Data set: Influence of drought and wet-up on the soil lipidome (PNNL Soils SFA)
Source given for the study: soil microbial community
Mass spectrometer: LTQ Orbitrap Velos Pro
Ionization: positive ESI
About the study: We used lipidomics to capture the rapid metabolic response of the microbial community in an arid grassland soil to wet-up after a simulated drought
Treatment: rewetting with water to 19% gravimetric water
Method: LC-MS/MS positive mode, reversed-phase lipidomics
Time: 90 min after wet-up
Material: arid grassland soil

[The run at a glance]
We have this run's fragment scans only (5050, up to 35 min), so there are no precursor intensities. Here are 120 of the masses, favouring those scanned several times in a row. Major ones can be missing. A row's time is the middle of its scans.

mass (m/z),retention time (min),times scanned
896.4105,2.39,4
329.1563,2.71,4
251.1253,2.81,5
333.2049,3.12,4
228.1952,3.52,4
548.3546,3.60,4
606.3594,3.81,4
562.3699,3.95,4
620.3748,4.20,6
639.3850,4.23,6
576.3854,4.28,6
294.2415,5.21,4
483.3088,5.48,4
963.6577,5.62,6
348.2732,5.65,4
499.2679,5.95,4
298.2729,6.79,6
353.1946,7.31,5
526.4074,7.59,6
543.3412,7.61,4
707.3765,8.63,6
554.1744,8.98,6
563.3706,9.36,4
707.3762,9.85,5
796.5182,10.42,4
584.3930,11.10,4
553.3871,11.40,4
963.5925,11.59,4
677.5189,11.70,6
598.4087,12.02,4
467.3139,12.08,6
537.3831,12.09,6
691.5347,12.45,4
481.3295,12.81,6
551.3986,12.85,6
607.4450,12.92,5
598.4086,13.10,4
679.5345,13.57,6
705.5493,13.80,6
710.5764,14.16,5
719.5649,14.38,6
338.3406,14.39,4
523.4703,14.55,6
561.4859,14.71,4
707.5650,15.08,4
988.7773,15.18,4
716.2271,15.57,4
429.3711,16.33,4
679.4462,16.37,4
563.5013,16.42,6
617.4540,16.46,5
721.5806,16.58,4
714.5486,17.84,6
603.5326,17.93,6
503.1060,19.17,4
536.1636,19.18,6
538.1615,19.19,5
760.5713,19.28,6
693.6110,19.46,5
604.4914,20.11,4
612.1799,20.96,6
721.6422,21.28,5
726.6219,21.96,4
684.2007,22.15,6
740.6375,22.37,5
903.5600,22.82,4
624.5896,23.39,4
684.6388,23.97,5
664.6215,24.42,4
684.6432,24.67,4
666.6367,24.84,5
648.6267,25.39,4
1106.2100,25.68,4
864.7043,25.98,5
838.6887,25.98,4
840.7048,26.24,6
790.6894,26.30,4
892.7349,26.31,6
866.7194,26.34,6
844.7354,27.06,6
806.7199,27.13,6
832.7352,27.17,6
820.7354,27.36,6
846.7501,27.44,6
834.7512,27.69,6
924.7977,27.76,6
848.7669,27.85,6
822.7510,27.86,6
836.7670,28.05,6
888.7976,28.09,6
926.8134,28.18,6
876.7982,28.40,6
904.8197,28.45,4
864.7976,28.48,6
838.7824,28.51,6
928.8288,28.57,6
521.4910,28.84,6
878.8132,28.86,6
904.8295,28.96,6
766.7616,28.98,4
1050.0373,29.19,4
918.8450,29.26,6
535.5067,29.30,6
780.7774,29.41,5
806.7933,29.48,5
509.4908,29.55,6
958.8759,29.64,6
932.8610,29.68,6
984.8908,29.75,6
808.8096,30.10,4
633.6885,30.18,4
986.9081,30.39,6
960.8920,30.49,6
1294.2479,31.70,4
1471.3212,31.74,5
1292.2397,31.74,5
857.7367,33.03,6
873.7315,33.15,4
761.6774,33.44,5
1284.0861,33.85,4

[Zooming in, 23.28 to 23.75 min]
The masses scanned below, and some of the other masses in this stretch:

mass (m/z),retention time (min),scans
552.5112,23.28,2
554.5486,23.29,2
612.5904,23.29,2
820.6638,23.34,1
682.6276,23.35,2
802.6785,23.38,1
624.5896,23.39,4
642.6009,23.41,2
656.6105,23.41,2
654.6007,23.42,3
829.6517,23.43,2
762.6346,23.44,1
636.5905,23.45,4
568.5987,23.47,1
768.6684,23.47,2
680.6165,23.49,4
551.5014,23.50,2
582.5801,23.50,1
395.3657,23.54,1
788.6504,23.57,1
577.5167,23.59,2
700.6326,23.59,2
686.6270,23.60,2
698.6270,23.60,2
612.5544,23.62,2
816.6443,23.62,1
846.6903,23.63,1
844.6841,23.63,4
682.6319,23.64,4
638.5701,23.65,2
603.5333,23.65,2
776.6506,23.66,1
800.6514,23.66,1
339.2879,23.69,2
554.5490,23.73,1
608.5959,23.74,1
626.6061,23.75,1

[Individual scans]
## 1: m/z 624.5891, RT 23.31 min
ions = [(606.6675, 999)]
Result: Ion formula probably C39H78NO4+. Some main peaks are unassigned, so the spectrum may be mixed.

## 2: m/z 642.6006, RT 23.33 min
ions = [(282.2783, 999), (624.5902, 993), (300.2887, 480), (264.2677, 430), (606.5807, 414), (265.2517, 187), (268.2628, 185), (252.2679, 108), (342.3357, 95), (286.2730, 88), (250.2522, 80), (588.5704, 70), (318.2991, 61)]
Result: Lipid Cer 39:0;O4 (C39H79NO5, [M+H]+); chains and positions are not fixed. (p = 0.92).
Peak formulas, by exact mass: 250.2522 C17H32N+ | 252.2679 C17H34N+ | 264.2677 C18H34N+ | 265.2517 C18H33O+ | 268.2628 C17H34NO+ | 282.2783 C18H36NO+ | 286.2730 C17H36NO2+ | 300.2887 C18H38NO2+ | 318.2991 C18H40NO3+ | 342.3357 C21H44NO2+ | 588.5704 C39H74NO2+ (loss of 3 H2O) | 606.5807 C39H76NO3+ (loss of 2 H2O) | 624.5902 C39H78NO4+ (loss of H2O)

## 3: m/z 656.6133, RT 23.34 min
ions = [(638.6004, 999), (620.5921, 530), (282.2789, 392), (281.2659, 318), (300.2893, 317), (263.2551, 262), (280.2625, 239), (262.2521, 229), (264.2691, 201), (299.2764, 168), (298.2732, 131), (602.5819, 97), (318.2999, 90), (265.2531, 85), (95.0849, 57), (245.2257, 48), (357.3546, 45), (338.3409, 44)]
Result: Precursor loses 2 H2O to 620.5921. By mass alone: 95.0849 C7H11+.

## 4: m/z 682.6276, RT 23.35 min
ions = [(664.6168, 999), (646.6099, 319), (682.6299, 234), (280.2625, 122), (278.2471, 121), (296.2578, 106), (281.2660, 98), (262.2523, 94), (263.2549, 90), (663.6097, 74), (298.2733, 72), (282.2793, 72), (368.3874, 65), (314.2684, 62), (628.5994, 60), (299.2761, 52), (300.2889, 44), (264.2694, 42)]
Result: The ion is C42H84NO5+.

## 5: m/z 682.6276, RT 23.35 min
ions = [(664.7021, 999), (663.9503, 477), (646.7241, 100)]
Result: Likely inorganic or metal-containing ion. (p = 0.65)

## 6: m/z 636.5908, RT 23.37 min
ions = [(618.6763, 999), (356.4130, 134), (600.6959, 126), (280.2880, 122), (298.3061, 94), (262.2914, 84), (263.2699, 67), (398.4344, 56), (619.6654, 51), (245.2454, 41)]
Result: The ion is C40H78NO4+. This scan alone may not settle the call. Some main peaks are unassigned, so the spectrum may be mixed.

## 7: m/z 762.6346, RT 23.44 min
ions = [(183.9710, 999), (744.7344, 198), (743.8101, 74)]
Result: Ion formula probably C43H89NO7P+. Some main peaks are unassigned, so the spectrum may be mixed.

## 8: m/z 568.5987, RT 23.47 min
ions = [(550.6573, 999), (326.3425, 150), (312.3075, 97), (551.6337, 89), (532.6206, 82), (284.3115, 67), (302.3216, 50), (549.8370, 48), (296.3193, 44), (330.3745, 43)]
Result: Ion formula probably C37H78NO2+.

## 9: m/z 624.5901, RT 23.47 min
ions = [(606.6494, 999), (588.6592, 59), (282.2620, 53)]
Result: Elutes with scan 2, and together they fit one molecule, C39H79NO5, as [M+H]+ there and [M+H-H2O]+ here. So this ion is probably C39H78NO4+.

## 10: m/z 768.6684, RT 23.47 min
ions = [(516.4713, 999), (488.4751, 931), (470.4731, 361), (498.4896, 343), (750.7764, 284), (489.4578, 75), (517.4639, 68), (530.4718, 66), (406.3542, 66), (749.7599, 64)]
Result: The ion is C46H90NO7+. This scan alone may not settle the call.

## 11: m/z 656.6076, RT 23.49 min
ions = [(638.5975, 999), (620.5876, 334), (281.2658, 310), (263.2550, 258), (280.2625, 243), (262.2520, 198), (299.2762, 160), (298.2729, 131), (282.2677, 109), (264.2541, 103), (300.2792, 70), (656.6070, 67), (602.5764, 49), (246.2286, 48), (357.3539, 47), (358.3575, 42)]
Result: Ion formula probably C40H80NO5+. What was isolated is the M+2 isotope of that ion.

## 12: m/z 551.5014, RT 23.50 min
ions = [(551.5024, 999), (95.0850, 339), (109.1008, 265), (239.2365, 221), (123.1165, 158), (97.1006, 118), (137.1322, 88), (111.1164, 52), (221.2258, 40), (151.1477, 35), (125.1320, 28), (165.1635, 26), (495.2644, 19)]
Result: The ion is C35H67O4+. (p = 1.00). Class: Glycerolipids.
Peak formulas, by exact mass: 95.0850 C7H11+ | 97.1006 C7H13+ | 109.1008 C8H13+ | 111.1164 C8H15+ | 123.1165 C9H15+ | 125.1320 C9H17+ | 137.1322 C10H17+ | 151.1477 C11H19+ | 165.1635 C12H21+ | 221.2258 C16H29+ | 239.2365 C16H31O+ | 551.5024 precursor

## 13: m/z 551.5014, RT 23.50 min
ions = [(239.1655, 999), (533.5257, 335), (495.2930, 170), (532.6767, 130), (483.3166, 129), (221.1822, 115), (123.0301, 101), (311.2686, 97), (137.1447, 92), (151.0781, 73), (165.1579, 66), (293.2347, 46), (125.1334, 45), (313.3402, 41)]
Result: The ion is C35H67O4+. This scan alone may not settle the call.

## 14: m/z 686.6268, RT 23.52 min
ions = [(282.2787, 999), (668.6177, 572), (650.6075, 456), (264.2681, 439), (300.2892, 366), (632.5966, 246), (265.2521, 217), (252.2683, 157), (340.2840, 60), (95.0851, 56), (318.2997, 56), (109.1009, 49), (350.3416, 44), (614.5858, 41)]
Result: Tentatively the lipid Cer 41:0;O5 (C41H83NO6, [M+H]+). (p = 0.78).
Peak formulas, by exact mass: 95.0851 C7H11+ | 109.1009 C8H13+ | 252.2683 C17H34N+ | 264.2681 C18H34N+ | 265.2521 C18H33O+ | 282.2787 C18H36NO+ | 300.2892 C18H38NO2+ | 318.2997 C18H40NO3+ | 340.2840 C20H38NO3+ | 350.3416 C23H44NO+ | 614.5858 C41H76NO2+ | 632.5966 C41H78NO3+ (loss of 3 H2O) | 650.6075 C41H80NO4+ (loss of 2 H2O) | 668.6177 C41H82NO5+ (loss of H2O)

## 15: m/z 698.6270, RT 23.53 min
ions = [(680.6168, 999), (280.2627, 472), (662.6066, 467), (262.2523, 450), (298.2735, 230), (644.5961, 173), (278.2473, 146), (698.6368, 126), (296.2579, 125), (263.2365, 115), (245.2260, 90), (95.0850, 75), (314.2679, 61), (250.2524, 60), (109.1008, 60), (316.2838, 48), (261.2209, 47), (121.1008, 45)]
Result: Ion C42H84NO6+, likely [M+H]+ of C42H83NO6; structure open. (p = 0.99). Class: Sphingolipids.
Peak formulas, by exact mass: 95.0850 C7H11+ | 109.1008 C8H13+ | 121.1008 C9H13+ | 245.2260 C18H29+ | 250.2524 C17H32N+ | 261.2209 C18H29O+ | 262.2523 C18H32N+ | 263.2365 C18H31O+ | 278.2473 C18H32NO+ | 280.2627 C18H34NO+ | 296.2579 C18H34NO2+ | 298.2735 C18H36NO2+ | 314.2679 C18H36NO3+ | 316.2838 C18H38NO3+ | 644.5961 C42H78NO3+ (loss of 3 H2O) | 662.6066 C42H80NO4+ (loss of 2 H2O) | 680.6168 C42H82NO5+ (loss of H2O)

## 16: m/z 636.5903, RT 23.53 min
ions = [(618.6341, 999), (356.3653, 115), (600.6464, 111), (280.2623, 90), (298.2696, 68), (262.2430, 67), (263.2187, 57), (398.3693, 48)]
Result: Ion formula probably C40H78NO4+. Some main peaks are unassigned, so the spectrum may be mixed.

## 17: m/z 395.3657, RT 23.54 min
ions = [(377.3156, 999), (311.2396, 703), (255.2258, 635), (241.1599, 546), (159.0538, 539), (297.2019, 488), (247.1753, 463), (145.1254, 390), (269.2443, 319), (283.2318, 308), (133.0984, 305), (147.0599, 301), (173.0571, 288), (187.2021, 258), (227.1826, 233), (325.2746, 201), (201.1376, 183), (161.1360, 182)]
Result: Ion formula probably C29H47+. This scan alone may not settle the call. Some main peaks are unassigned, so the spectrum may be mixed.

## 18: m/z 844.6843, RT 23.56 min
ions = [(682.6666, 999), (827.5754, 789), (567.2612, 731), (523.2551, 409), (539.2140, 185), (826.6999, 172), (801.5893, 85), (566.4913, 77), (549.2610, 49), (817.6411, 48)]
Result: The ion is C48H94NO10+. This scan alone may not settle the call. Some main peaks are unassigned, so the spectrum may be mixed.

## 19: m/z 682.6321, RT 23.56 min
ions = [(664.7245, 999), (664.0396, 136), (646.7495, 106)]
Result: The ion is C42H84NO5+. This scan alone may not settle the call. Some main peaks are unassigned, so the spectrum may be mixed.

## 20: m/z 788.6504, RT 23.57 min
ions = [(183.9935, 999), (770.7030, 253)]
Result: Ion formula probably C45H91NO7P+. This scan alone may not settle the call.

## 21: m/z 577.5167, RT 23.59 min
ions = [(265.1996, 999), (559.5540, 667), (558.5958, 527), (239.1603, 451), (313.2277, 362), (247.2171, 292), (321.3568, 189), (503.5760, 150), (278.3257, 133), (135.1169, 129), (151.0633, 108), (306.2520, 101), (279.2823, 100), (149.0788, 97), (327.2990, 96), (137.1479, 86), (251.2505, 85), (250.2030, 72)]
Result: Ion formula probably C37H69O4+. This scan alone may not settle the call.

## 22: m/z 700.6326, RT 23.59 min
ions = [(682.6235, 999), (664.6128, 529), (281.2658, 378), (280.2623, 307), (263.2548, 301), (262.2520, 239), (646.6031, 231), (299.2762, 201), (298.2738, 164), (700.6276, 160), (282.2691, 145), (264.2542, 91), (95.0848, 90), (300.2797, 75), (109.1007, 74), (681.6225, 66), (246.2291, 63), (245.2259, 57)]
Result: Ion formula probably C42H84NO6+. What was isolated is the M+2 isotope of that ion.

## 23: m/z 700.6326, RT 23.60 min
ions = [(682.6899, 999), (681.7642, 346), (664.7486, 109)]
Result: The ion is C42H84NO6+. What was isolated is the M+2 isotope of that ion.

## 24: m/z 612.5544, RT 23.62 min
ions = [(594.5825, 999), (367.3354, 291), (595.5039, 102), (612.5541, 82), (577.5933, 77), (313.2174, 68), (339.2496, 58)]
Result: Ion formula probably C37H74NO5+. Some main peaks are unassigned, so the spectrum may be mixed.

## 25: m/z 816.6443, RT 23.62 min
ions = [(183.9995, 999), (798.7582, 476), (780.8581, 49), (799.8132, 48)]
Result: Ion formula probably C46H91NO8P+. This scan alone may not settle the call. (p = 0.70).
Peak formulas, by exact mass: 183.9995 C3H7NO6P+

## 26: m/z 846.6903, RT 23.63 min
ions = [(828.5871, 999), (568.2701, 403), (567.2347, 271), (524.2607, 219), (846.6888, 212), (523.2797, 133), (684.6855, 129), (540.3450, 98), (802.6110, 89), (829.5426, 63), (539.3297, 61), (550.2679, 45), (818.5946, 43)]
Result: Ion formula probably C48H97NO8P+. This scan alone may not settle the call. Some main peaks are unassigned, so the spectrum may be mixed.

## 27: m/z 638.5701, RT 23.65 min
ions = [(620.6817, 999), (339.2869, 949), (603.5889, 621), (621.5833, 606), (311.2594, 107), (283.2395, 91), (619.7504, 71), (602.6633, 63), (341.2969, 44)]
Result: Ion formula probably C39H76NO5+. This scan alone may not settle the call. Some main peaks are unassigned, so the spectrum may be mixed.

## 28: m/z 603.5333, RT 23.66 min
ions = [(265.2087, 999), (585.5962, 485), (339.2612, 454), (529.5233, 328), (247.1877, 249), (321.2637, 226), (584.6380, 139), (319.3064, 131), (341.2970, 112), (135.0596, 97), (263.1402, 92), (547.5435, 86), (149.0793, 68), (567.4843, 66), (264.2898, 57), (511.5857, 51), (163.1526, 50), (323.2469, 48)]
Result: Ion formula probably C39H71O4+.

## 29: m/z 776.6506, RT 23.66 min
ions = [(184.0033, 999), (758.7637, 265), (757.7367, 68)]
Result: Ion formula probably C44H91NO7P+. This scan alone may not settle the call.

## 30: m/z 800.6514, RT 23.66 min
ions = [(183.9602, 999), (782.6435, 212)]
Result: Ion formula probably C46H91NO7P+. This scan alone may not settle the call. Some main peaks are unassigned, so the spectrum may be mixed.

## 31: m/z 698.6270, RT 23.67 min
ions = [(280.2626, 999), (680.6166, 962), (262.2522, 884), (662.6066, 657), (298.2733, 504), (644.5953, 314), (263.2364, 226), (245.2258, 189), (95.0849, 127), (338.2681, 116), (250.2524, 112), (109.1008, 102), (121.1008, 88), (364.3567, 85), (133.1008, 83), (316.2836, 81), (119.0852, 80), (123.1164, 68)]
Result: Ion C42H84NO6+, likely [M+H]+ of C42H83NO6; structure open. (p = 0.99). Class: Sphingolipids.
Peak formulas, by exact mass: 95.0849 C7H11+ | 109.1008 C8H13+ | 119.0852 C9H11+ | 121.1008 C9H13+ | 123.1164 C9H15+ | 133.1008 C10H13+ | 245.2258 C18H29+ | 250.2524 C17H32N+ | 262.2522 C18H32N+ | 263.2364 C18H31O+ | 280.2626 C18H34NO+ | 298.2733 C18H36NO2+ | 316.2836 C18H38NO3+ | 338.2681 C20H36NO3+ | 364.3567 C24H46NO+ | 644.5953 C42H78NO3+ (loss of 3 H2O) | 662.6066 C42H80NO4+ (loss of 2 H2O) | 680.6166 C42H82NO5+ (loss of H2O)

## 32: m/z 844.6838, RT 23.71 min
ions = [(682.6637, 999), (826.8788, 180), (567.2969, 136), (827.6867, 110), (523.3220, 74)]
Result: The ion is C48H94NO10+. This scan alone may not settle the call.

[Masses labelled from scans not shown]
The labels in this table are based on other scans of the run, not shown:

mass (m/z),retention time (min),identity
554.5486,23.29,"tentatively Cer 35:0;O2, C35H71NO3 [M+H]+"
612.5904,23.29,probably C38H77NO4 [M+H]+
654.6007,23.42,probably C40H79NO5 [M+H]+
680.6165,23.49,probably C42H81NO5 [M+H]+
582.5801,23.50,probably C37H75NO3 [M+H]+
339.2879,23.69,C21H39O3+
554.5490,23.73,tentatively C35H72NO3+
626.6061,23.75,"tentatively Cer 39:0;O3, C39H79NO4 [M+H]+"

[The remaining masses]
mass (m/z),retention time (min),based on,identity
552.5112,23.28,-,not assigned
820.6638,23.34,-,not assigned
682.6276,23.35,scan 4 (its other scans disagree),probably C42H84NO5+
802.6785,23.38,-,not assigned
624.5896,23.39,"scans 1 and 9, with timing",probably [M+H-H2O]+ of the molecule that gives 642.6009 (Cer 39:0;O4)
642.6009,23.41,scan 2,"Cer 39:0;O4, C39H79NO5 [M+H]+"
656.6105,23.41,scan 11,perhaps an isotope peak of C40H80NO5+
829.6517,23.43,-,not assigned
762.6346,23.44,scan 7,tentatively C43H89NO7P+ (the spectrum may be mixed)
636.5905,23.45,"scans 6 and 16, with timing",probably [M+H-H2O]+ of the molecule that gives 654.6007 (C40H79NO5)
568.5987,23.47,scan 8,tentatively C37H78NO2+
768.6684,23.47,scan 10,probably C46H90NO7+
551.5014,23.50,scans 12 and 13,C35H67O4+
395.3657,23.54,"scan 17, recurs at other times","tentatively C29H47+ (the spectrum may be mixed) (perhaps background, or a peak's tail)"
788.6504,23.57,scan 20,tentatively C45H91NO7P+
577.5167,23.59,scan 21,tentatively C37H69O4+
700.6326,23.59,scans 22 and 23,perhaps an isotope peak of C42H84NO6+
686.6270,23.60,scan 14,"tentatively Cer 41:0;O5, C41H83NO6 [M+H]+"
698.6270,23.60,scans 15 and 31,probably C42H83NO6 [M+H]+
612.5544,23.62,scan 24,tentatively C37H74NO5+ (the spectrum may be mixed)
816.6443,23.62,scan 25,tentatively C46H91NO8P+
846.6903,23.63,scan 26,tentatively C48H97NO8P+ (the spectrum may be mixed)
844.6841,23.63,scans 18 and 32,probably C48H94NO10+ (the spectrum may be mixed)
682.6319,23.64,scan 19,probably C42H84NO5+ (the spectrum may be mixed)
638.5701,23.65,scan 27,tentatively C39H76NO5+ (the spectrum may be mixed)
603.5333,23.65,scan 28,tentatively C39H71O4+
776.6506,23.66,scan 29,tentatively C44H91NO7P+
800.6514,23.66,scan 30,tentatively C46H91NO7P+ (the spectrum may be mixed)
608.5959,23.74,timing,probably [M+H-H2O]+ of the molecule that gives 626.6061 (tentatively Cer 39:0;O3)

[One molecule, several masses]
- At 23.41 min, 2 masses probably come from one molecule, Cer 39:0;O4 (C39H79NO5): 642.6009 [M+H]+ and 624.5896 [M+H-H2O]+.
- At 23.42 min, 2 masses probably come from one molecule, C40H79NO5: 654.6007 [M+H]+ and 636.5905 [M+H-H2O]+.
- At 23.75 min, 2 masses probably come from one molecule, tentatively Cer 39:0;O3 (C39H79NO4): 626.6061 [M+H]+ and 608.5959 [M+H-H2O]+.